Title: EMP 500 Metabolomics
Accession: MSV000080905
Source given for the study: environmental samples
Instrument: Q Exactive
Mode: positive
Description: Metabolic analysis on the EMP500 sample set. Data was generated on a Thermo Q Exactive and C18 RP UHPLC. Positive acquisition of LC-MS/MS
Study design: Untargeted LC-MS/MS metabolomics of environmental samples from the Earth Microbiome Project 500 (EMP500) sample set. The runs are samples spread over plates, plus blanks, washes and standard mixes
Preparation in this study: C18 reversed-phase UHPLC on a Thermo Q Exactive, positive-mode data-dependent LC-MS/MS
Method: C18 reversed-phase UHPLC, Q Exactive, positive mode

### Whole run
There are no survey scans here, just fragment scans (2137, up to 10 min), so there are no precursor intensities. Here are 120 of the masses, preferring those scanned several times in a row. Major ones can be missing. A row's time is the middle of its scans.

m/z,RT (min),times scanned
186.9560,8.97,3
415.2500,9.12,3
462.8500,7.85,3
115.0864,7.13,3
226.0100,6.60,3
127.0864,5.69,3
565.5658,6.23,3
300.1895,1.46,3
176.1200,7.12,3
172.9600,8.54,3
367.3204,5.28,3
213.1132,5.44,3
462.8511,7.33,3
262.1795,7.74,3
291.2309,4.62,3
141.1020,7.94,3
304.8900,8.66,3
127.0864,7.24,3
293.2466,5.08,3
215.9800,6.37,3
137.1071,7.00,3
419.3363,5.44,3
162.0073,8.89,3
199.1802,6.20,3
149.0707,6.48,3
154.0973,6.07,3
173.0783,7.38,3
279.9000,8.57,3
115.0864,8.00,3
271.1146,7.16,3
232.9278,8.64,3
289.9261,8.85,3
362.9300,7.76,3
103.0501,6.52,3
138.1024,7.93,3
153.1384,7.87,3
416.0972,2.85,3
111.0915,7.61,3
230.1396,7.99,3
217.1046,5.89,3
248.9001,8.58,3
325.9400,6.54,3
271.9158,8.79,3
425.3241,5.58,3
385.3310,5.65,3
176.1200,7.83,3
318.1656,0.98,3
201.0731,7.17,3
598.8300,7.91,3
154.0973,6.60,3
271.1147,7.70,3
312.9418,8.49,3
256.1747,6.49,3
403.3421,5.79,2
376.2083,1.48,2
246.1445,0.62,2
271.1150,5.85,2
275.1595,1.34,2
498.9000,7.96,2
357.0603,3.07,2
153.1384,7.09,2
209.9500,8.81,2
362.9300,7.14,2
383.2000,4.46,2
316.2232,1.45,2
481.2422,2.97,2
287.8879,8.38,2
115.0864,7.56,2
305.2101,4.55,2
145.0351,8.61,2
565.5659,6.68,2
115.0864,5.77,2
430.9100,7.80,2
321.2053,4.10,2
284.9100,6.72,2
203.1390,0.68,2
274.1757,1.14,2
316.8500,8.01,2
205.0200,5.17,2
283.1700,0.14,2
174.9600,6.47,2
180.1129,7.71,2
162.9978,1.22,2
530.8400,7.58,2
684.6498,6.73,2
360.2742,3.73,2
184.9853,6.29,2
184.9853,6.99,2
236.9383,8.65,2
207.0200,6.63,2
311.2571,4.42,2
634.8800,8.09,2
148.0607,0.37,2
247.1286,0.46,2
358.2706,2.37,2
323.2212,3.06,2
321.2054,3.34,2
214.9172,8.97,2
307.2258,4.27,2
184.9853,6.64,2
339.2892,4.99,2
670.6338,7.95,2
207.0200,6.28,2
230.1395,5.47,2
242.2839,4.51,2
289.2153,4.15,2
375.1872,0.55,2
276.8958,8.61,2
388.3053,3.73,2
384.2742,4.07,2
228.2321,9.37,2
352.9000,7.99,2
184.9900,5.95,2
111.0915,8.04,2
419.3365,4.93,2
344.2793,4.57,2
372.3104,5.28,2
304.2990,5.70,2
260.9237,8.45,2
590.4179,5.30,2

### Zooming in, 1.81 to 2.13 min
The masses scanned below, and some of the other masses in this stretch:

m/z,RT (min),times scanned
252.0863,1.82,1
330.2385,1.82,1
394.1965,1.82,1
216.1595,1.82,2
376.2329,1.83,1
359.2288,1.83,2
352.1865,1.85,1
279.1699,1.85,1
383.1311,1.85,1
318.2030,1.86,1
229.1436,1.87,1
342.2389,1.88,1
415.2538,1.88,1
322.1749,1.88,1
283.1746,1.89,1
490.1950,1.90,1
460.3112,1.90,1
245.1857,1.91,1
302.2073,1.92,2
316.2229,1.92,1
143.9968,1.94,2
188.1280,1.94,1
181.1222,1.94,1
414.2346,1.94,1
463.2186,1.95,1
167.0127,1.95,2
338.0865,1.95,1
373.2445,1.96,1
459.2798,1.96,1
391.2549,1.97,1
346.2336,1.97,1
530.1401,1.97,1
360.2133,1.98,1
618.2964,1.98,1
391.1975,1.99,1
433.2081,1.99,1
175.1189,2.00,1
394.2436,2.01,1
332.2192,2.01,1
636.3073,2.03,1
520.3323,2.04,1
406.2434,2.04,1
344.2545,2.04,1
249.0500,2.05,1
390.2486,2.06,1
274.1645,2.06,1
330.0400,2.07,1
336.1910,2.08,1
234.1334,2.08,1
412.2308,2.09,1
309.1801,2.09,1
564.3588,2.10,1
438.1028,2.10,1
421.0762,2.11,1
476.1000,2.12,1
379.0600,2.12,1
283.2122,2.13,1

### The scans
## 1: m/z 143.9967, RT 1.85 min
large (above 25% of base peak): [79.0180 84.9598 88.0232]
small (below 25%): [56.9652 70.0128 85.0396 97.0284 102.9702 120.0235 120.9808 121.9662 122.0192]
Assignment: Likely inorganic or metal-containing ion. This scan alone may not settle the call. Confidence 0.78.

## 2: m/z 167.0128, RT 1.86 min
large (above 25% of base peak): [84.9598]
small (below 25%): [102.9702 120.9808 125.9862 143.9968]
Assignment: Likely inorganic or metal-containing ion. Confidence 0.80.

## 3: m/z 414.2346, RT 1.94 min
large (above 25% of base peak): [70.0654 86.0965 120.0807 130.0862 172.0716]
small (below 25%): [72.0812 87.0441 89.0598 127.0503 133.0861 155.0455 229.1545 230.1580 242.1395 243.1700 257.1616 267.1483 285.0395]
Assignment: Low-mass fragments fit 133.0861 C6H13O3+, 127.0503 C5H7N2O2+, 120.0807 C8H10N+, 89.0598 C4H9O2+, 86.0965 C5H12N+, 70.0654 C4H8N+. Commonly read as 120.0807 (phenylalanine immonium), 70.0654 (proline immonium), though other structures fit.

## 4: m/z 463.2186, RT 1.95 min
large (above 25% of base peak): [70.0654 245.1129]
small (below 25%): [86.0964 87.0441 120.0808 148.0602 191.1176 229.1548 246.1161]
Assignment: Composition C22H31N4O7+; not identified further. Confidence 0.99.
Fragment ions: 245.1129 = C10H17N2O5+; 191.1176 = C11H15N2O+; 120.0808 = C8H10N+; 70.0654 = C4H8N+

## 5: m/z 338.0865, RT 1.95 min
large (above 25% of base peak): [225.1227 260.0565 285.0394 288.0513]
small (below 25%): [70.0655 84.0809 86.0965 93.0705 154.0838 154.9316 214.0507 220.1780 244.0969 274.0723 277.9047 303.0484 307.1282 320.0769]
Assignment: Ion formula probably C15H16NO8+. Confidence 0.79.
Fragment ions: 320.0769 = C15H14NO7+; 303.0484 = C15H11O7+; 288.0513 = C14H10NO6+; 285.0394 = C15H9O6+; 274.0723 = C14H12NO5+; 260.0565 = C13H10NO5+; 214.0507 = C12H8NO3+; 93.0705 = C7H9+; 84.0809 = C5H10N+; 70.0655 = C4H8N+

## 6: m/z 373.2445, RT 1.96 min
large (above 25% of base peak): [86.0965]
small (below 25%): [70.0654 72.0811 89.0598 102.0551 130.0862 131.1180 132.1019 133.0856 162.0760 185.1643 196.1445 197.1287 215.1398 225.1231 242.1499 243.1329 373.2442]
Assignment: [M+H]+ of C17H32N4O5; a weak lead is Gln-Leu-Ile, CCC(C)C(NC(=O)C(CC(C)C)NC(=O)C(N)CCC(N)=O)C(=O)O or something close to it. Confidence 0.51.
Fragment ions: 373.2442 = C17H33N4O5+ precursor; 243.1329 = C11H19N2O4+; 242.1499 = C11H20N3O3+; 225.1231 = C11H17N2O3+; 215.1398 = C10H19N2O3+; 197.1287 = C10H17N2O2+; 196.1445 = C10H18N3O+; 185.1643 = C10H21N2O+; 162.0760 = C6H12NO4+; 132.1019 = C6H14NO2+; 131.1180 = C6H15N2O+; 130.0862 = C6H12NO2+; 102.0551 = C4H8NO2+; 86.0965 = C5H12N+; 72.0811 = C4H10N+; 70.0654 = C4H8N+

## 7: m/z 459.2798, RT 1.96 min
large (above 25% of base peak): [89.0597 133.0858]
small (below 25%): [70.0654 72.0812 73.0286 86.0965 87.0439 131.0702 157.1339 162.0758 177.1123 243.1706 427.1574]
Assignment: Low-mass fragments fit 89.0597 C4H9O2+, 87.0439 C4H7O2+, 86.0965 C5H12N+, 70.0654 C4H8N+. Commonly read as 89.0597 (polyethylene glycol unit), 86.0965 (leucine or isoleucine immonium), though other structures fit.

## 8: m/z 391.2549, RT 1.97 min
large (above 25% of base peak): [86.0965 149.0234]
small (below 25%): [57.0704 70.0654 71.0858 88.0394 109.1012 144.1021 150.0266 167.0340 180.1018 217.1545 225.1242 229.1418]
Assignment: Low-mass fragments fit 88.0394 C3H6NO2+, 86.0965 C5H12N+, 71.0858 C5H11+, 57.0704 C4H9+. Commonly read as 86.0965 (leucine or isoleucine immonium), though other structures fit.

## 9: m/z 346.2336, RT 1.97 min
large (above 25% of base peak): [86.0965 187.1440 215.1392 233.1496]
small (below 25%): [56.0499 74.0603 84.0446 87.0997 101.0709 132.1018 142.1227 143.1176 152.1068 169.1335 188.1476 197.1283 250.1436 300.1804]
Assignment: Ion C16H32N3O5+, likely [M+H]+ of C16H31N3O5; structure open. Confidence 0.99.
Ranked candidates for C16H31N3O5 [M+H]+: Thr-Ile-Ile, CCC(C)C(NC(=O)C(NC(=O)C(N)C(C)O)C(C)CC)C(=O)O 0.13; Thr-Ile-Leu, CCC(C)C(NC(=O)C(N)C(C)O)C(=O)NC(CC(C)C)C(=O)O 0.07; Thr-Leu-Ile, CCC(C)C(NC(=O)C(CC(C)C)NC(=O)C(N)C(C)O)C(=O)O 0.05; not listed 0.75
Fragment ions: 250.1436 = C14H20NO3+; 233.1496 = C10H21N2O4+; 215.1392 = C10H19N2O3+; 197.1283 = C10H17N2O2+; 187.1440 = C9H19N2O2+; 169.1335 = C9H17N2O+; 143.1176 = C7H15N2O+; 142.1227 = C8H16NO+; 132.1018 = C6H14NO2+; 101.0709 = C4H9N2O+; 86.0965 = C5H12N+; 74.0603 = C3H8NO+

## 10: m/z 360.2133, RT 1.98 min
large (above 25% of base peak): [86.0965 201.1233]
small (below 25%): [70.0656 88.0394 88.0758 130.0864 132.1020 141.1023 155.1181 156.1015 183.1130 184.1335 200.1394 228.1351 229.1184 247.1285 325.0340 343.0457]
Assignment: Ion C16H30N3O6+, likely [M+H]+ of C16H29N3O6; structure open. Confidence 0.97.
Ranked candidates for C16H29N3O6 [M+H]+: Ile-Asp-Ile, CCC(C)C(N)C(=O)NC(CC(=O)O)C(=O)NC(C(=O)O)C(C)CC 0.13; Leu-Asp-Ile, CCC(C)C(NC(=O)C(CC(=O)O)NC(=O)C(N)CC(C)C)C(=O)O 0.08; Ile-Asp-Leu, CCC(C)C(N)C(=O)NC(CC(=O)O)C(=O)NC(CC(C)C)C(=O)O 0.06; Leu-Asp-Leu, CC(C)CC(N)C(=O)NC(CC(=O)O)C(=O)NC(CC(C)C)C(=O)O 0.06; not listed 0.67
Fragment ions: 247.1285 = C10H19N2O5+; 229.1184 = C10H17N2O4+; 228.1351 = C10H18N3O3+; 201.1233 = C9H17N2O3+; 200.1394 = C9H18N3O2+; 183.1130 = C9H15N2O2+; 156.1015 = C8H14NO2+; 155.1181 = C8H15N2O+; 141.1023 = C7H13N2O+; 132.1020 = C6H14NO2+; 130.0864 = C6H12NO2+; 88.0758 = C4H10NO+; 88.0394 = C3H6NO2+; 86.0965 = C5H12N+; 70.0656 = C4H8N+

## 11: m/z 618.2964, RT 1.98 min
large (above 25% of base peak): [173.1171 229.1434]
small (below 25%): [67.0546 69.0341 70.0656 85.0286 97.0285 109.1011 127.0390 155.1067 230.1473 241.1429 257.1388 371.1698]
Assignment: Ion C25H48NO16+, likely [M+NH4]+ of C25H44O16; structure open. Confidence 0.75.
Fragment ions: 257.1388 = C13H21O5+; 229.1434 = C12H21O4+; 173.1171 = C9H17O3+; 155.1067 = C9H15O2+; 127.0390 = C6H7O3+; 109.1011 = C8H13+; 97.0285 = C5H5O2+; 67.0546 = C5H7+

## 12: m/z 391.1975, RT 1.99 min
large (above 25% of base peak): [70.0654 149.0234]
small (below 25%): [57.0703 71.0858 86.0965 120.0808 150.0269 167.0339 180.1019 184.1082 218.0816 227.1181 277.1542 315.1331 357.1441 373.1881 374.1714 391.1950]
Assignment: Likely metal adduct ion. Confidence 0.52.

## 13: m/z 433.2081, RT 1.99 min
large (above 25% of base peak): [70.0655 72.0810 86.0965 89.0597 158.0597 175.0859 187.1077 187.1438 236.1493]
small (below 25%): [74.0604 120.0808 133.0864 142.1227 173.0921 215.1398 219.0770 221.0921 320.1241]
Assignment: Ion C21H29N4O6+, likely [M+H]+ of C21H28N4O6; structure open. This scan alone may not settle the call. Confidence 0.78.
Ranked candidates for C21H28N4O6 [M+H]+: CC(C)C(N)C(=O)NC(CCC(=O)O)C(=O)NC(Cc1c[nH]c2ccccc12)C(=O)O 0.25; CC(C)C(NC(=O)C(N)CCC(=O)O)C(=O)NC(Cc1c[nH]c2ccccc12)C(=O)O 0.05; not listed 0.70
Fragment ions: 320.1241 = C15H18N3O5+; 236.1493 = C10H22NO5+; 221.0921 = C11H13N2O3+; 219.0770 = C11H11N2O3+; 215.1398 = C10H19N2O3+; 187.1438 = C9H19N2O2+; 187.1077 = C8H15N2O3+; 175.0859 = C10H11N2O+; 173.0921 = C7H13N2O3+; 158.0597 = C10H8NO+; 142.1227 = C8H16NO+; 120.0808 = C8H10N+; 86.0965 = C5H12N+; 74.0604 = C3H8NO+; 72.0810 = C4H10N+; 70.0655 = C4H8N+

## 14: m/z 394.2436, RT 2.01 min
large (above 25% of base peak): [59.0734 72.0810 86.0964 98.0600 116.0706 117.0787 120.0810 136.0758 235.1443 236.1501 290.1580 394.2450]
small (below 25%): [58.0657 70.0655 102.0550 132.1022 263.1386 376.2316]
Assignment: Low-mass fragments fit 132.1022 C6H14NO2+, 120.0810 C8H10N+, 116.0706 C5H10NO2+, 102.0550 C4H8NO2+, 86.0964 C5H12N+, 72.0810 C4H10N+, 70.0655 C4H8N+, 58.0657 C3H8N+. Commonly read as 120.0810 (phenylalanine immonium), 86.0964 (leucine or isoleucine immonium), 70.0655 (proline immonium), though other structures fit.

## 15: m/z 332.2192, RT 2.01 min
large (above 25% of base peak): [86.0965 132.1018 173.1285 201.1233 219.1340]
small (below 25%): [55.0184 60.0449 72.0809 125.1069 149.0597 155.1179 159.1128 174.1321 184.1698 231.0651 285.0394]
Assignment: Ion C15H30N3O5+, likely [M+H]+ of C15H29N3O5; structure open. Confidence 0.98.
Ranked candidates for C15H29N3O5 [M+H]+: Ile-Ser-Ile, CCC(C)C(N)C(=O)NC(CO)C(=O)NC(C(=O)O)C(C)CC 0.11; Leu-Ser-Leu, CC(C)CC(N)C(=O)NC(CO)C(=O)NC(CC(C)C)C(=O)O 0.06; Ile-Ser-Leu, CCC(C)C(N)C(=O)NC(CO)C(=O)NC(CC(C)C)C(=O)O 0.04; Leu-Ser-Ile, CCC(C)C(NC(=O)C(CO)NC(=O)C(N)CC(C)C)C(=O)O 0.04; not listed 0.75
Fragment ions: 219.1340 = C9H19N2O4+; 201.1233 = C9H17N2O3+; 184.1698 = C11H22NO+; 173.1285 = C8H17N2O2+; 159.1128 = C7H15N2O2+; 149.0597 = C9H9O2+; 132.1018 = C6H14NO2+; 86.0965 = C5H12N+; 72.0809 = C4H10N+; 60.0449 = C2H6NO+

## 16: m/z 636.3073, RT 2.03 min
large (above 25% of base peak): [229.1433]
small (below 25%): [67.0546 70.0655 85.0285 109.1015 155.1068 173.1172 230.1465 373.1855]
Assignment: Ion formula probably C25H50NO17+. This ion alone may not settle the call. Confidence 0.62.
Fragment ions: 229.1433 = C12H21O4+; 173.1172 = C9H17O3+; 109.1015 = C8H13+; 70.0655 = C4H8N+

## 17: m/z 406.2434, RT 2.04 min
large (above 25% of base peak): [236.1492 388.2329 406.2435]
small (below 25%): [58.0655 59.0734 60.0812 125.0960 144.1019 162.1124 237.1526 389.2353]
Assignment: Ion C19H36NO8+, likely [M+H]+ of C19H35NO8; structure open. Confidence 0.97.
Fragment ions: 406.2435 = C19H36NO8+ precursor; 388.2329 = C19H34NO7+; 236.1492 = C10H22NO5+; 162.1124 = C7H16NO3+; 144.1019 = C7H14NO2+; 58.0655 = C3H8N+

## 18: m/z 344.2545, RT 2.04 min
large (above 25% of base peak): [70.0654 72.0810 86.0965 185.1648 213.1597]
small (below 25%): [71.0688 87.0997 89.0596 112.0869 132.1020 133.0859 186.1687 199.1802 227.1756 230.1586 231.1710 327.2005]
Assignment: Ion C17H34N3O4+, likely [M+H]+ of C17H33N3O4; structure open. Confidence 0.97.
Ranked candidates for C17H33N3O4 [M+H]+: Val-Ile-Ile, CCC(C)C(NC(=O)C(NC(=O)C(N)C(C)C)C(C)CC)C(=O)O 0.06; Val-Ile-Leu, CCC(C)C(NC(=O)C(N)C(C)C)C(=O)NC(CC(C)C)C(=O)O 0.04; Val-Leu-Ile, CCC(C)C(NC(=O)C(CC(C)C)NC(=O)C(N)C(C)C)C(=O)O 0.03; not listed 0.87
Fragment ions: 231.1710 = C11H23N2O3+; 213.1597 = C11H21N2O2+; 199.1802 = C11H23N2O+; 185.1648 = C10H21N2O+; 112.0869 = C5H10N3+; 86.0965 = C5H12N+; 72.0810 = C4H10N+; 70.0654 = C4H8N+

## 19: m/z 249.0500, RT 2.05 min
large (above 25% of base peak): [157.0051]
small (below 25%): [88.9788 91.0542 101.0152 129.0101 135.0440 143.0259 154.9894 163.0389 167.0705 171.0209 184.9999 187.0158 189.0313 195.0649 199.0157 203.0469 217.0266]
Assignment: Likely calcium adduct ion: CaC5H13N4O5+. Confidence 0.65.

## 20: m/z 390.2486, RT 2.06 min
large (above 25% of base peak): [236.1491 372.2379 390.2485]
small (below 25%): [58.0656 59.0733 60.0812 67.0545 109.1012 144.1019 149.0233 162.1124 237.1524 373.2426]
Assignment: Mass differences fit H2O to 372.2379. Tentative formulas, best first: C19H36NO7+ 0.75. If right, neutral C19H35NO7, [M+H]+. Assuming C19H36NO7+: peaks explained: 372.2379 C19H34NO6+, 236.1491 C10H22NO5+, 149.0233 C8H5O3+, 144.1019 C7H14NO2+, 109.1012 C8H13+, 58.0656 C3H8N+.

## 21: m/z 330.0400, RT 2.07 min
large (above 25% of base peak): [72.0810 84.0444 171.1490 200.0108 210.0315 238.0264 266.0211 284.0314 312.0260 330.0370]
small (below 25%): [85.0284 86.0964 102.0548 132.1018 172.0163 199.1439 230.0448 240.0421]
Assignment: Tentative formulas, best first: C13H14Cl2N3O3+ 0.52. If right, neutral C13H13Cl2N3O3, [M+H]+. Assuming C13H14Cl2N3O3+: assigned ions: 240.0421 C11H11ClNO3+, 238.0264 C11H9ClNO3+, 210.0315 C10H9ClNO2+, 200.0108 C8H7ClNO3+, 172.0163 C7H7ClNO2+, 102.0548 C4H8NO2+, 86.0964 C5H12N+, 85.0284 C4H5O2+, 84.0444 C4H6NO+, 72.0810 C4H10N+.

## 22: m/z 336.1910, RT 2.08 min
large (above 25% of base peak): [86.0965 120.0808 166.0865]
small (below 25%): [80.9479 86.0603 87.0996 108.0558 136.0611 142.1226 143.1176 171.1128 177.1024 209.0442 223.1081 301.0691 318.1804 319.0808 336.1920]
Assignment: [M+H]+ of C17H25N3O4; a weak lead is Ile-Gly-Phe, CCC(C)C(N)C(=O)NCC(=O)NC(Cc1ccccc1)C(=O)O or something close to it. Confidence 0.58.
Fragment ions: 336.1920 = C17H26N3O4+ precursor; 318.1804 = C17H24N3O3+; 223.1081 = C11H15N2O3+; 171.1128 = C8H15N2O2+; 166.0865 = C9H12NO2+; 143.1176 = C7H15N2O+; 120.0808 = C8H10N+; 86.0965 = C5H12N+

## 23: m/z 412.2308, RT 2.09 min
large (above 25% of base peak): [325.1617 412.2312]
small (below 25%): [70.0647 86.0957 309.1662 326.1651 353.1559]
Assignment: Tentative formulas, best first: C25H34NO2S+ 0.23.

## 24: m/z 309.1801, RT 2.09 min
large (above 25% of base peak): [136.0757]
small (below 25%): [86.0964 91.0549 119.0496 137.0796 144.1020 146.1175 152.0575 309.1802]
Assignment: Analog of H-Tyr-Leu-OH (CC(C)CC(NC(=O)C(N)Cc1ccc(O)cc1)C(=O)O); mass difference +14.0157, +CH2. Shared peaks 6, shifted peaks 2. So [M+H]+ of C16H24N2O4. Reads as one more CH2 (methylated form or homolog).
Fragment ions: 309.1802 = C16H25N2O4+ precursor; 146.1175 = C7H16NO2+; 144.1020 = C7H14NO2+; 136.0757 = C8H10NO+; 119.0496 = C8H7O+; 91.0549 = C7H7+; 86.0964 = C5H12N+

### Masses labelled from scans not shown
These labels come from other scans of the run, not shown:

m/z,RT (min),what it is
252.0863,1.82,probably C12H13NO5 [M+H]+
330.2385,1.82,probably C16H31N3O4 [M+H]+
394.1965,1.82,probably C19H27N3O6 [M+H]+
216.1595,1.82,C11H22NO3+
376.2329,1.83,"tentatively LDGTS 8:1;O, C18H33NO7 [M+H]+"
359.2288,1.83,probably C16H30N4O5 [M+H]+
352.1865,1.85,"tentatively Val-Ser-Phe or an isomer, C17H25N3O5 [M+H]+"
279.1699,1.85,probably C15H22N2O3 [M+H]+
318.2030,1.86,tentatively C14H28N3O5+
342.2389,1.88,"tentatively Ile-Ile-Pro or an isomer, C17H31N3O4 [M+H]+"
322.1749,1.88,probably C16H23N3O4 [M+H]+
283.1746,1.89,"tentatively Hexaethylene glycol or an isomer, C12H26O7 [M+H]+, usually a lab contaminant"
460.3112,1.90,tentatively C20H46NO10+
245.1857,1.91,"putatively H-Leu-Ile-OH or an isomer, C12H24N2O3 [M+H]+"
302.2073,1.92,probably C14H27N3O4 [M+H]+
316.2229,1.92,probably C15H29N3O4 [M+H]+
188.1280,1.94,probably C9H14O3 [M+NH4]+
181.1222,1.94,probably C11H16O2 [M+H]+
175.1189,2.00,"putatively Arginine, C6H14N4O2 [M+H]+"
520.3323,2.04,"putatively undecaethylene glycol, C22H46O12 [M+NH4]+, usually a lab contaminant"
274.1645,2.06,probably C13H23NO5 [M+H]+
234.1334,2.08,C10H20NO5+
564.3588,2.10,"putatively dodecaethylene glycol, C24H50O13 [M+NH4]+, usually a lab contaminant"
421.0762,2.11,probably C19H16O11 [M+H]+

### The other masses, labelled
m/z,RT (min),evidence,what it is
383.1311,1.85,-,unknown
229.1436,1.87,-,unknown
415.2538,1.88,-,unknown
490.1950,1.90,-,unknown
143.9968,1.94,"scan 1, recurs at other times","probably an inorganic or metal-containing ion (perhaps background, or a peak's tail)"
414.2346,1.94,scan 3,unknown
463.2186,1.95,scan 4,C22H31N4O7+
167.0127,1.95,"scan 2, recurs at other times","probably an inorganic or metal-containing ion (perhaps background, or a peak's tail)"
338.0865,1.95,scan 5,tentatively C15H16NO8+
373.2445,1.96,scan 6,"tentatively Gln-Leu-Ile or an isomer, C17H32N4O5 [M+H]+"
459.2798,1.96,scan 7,unknown
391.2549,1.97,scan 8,unknown
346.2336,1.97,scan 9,probably C16H31N3O5 [M+H]+
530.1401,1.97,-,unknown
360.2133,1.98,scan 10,probably C16H29N3O6 [M+H]+
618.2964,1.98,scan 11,probably C25H44O16 [M+NH4]+
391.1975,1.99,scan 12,probably a metal adduct ion
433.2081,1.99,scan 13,probably C21H28N4O6 [M+H]+
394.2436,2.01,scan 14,unknown
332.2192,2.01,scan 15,probably C15H29N3O5 [M+H]+
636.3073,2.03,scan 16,tentatively C25H50NO17+
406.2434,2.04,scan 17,probably C19H35NO8 [M+H]+
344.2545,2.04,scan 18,probably C17H33N3O4 [M+H]+
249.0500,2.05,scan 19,probably a calcium adduct ion
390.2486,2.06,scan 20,unknown
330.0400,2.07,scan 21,unknown
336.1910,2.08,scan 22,"tentatively Ile-Gly-Phe or an isomer, C17H25N3O4 [M+H]+"
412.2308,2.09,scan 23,unknown
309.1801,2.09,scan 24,probably C16H24N2O4 [M+H]+
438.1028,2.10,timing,probably [M+NH4]+ of the molecule that gives 421.0762 (C19H16O11)
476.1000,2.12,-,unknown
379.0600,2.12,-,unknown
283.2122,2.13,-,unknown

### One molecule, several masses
- At 2.11 min, 2 masses probably come from one molecule, C19H16O11: 421.0762 [M+H]+ and 438.1028 [M+NH4]+.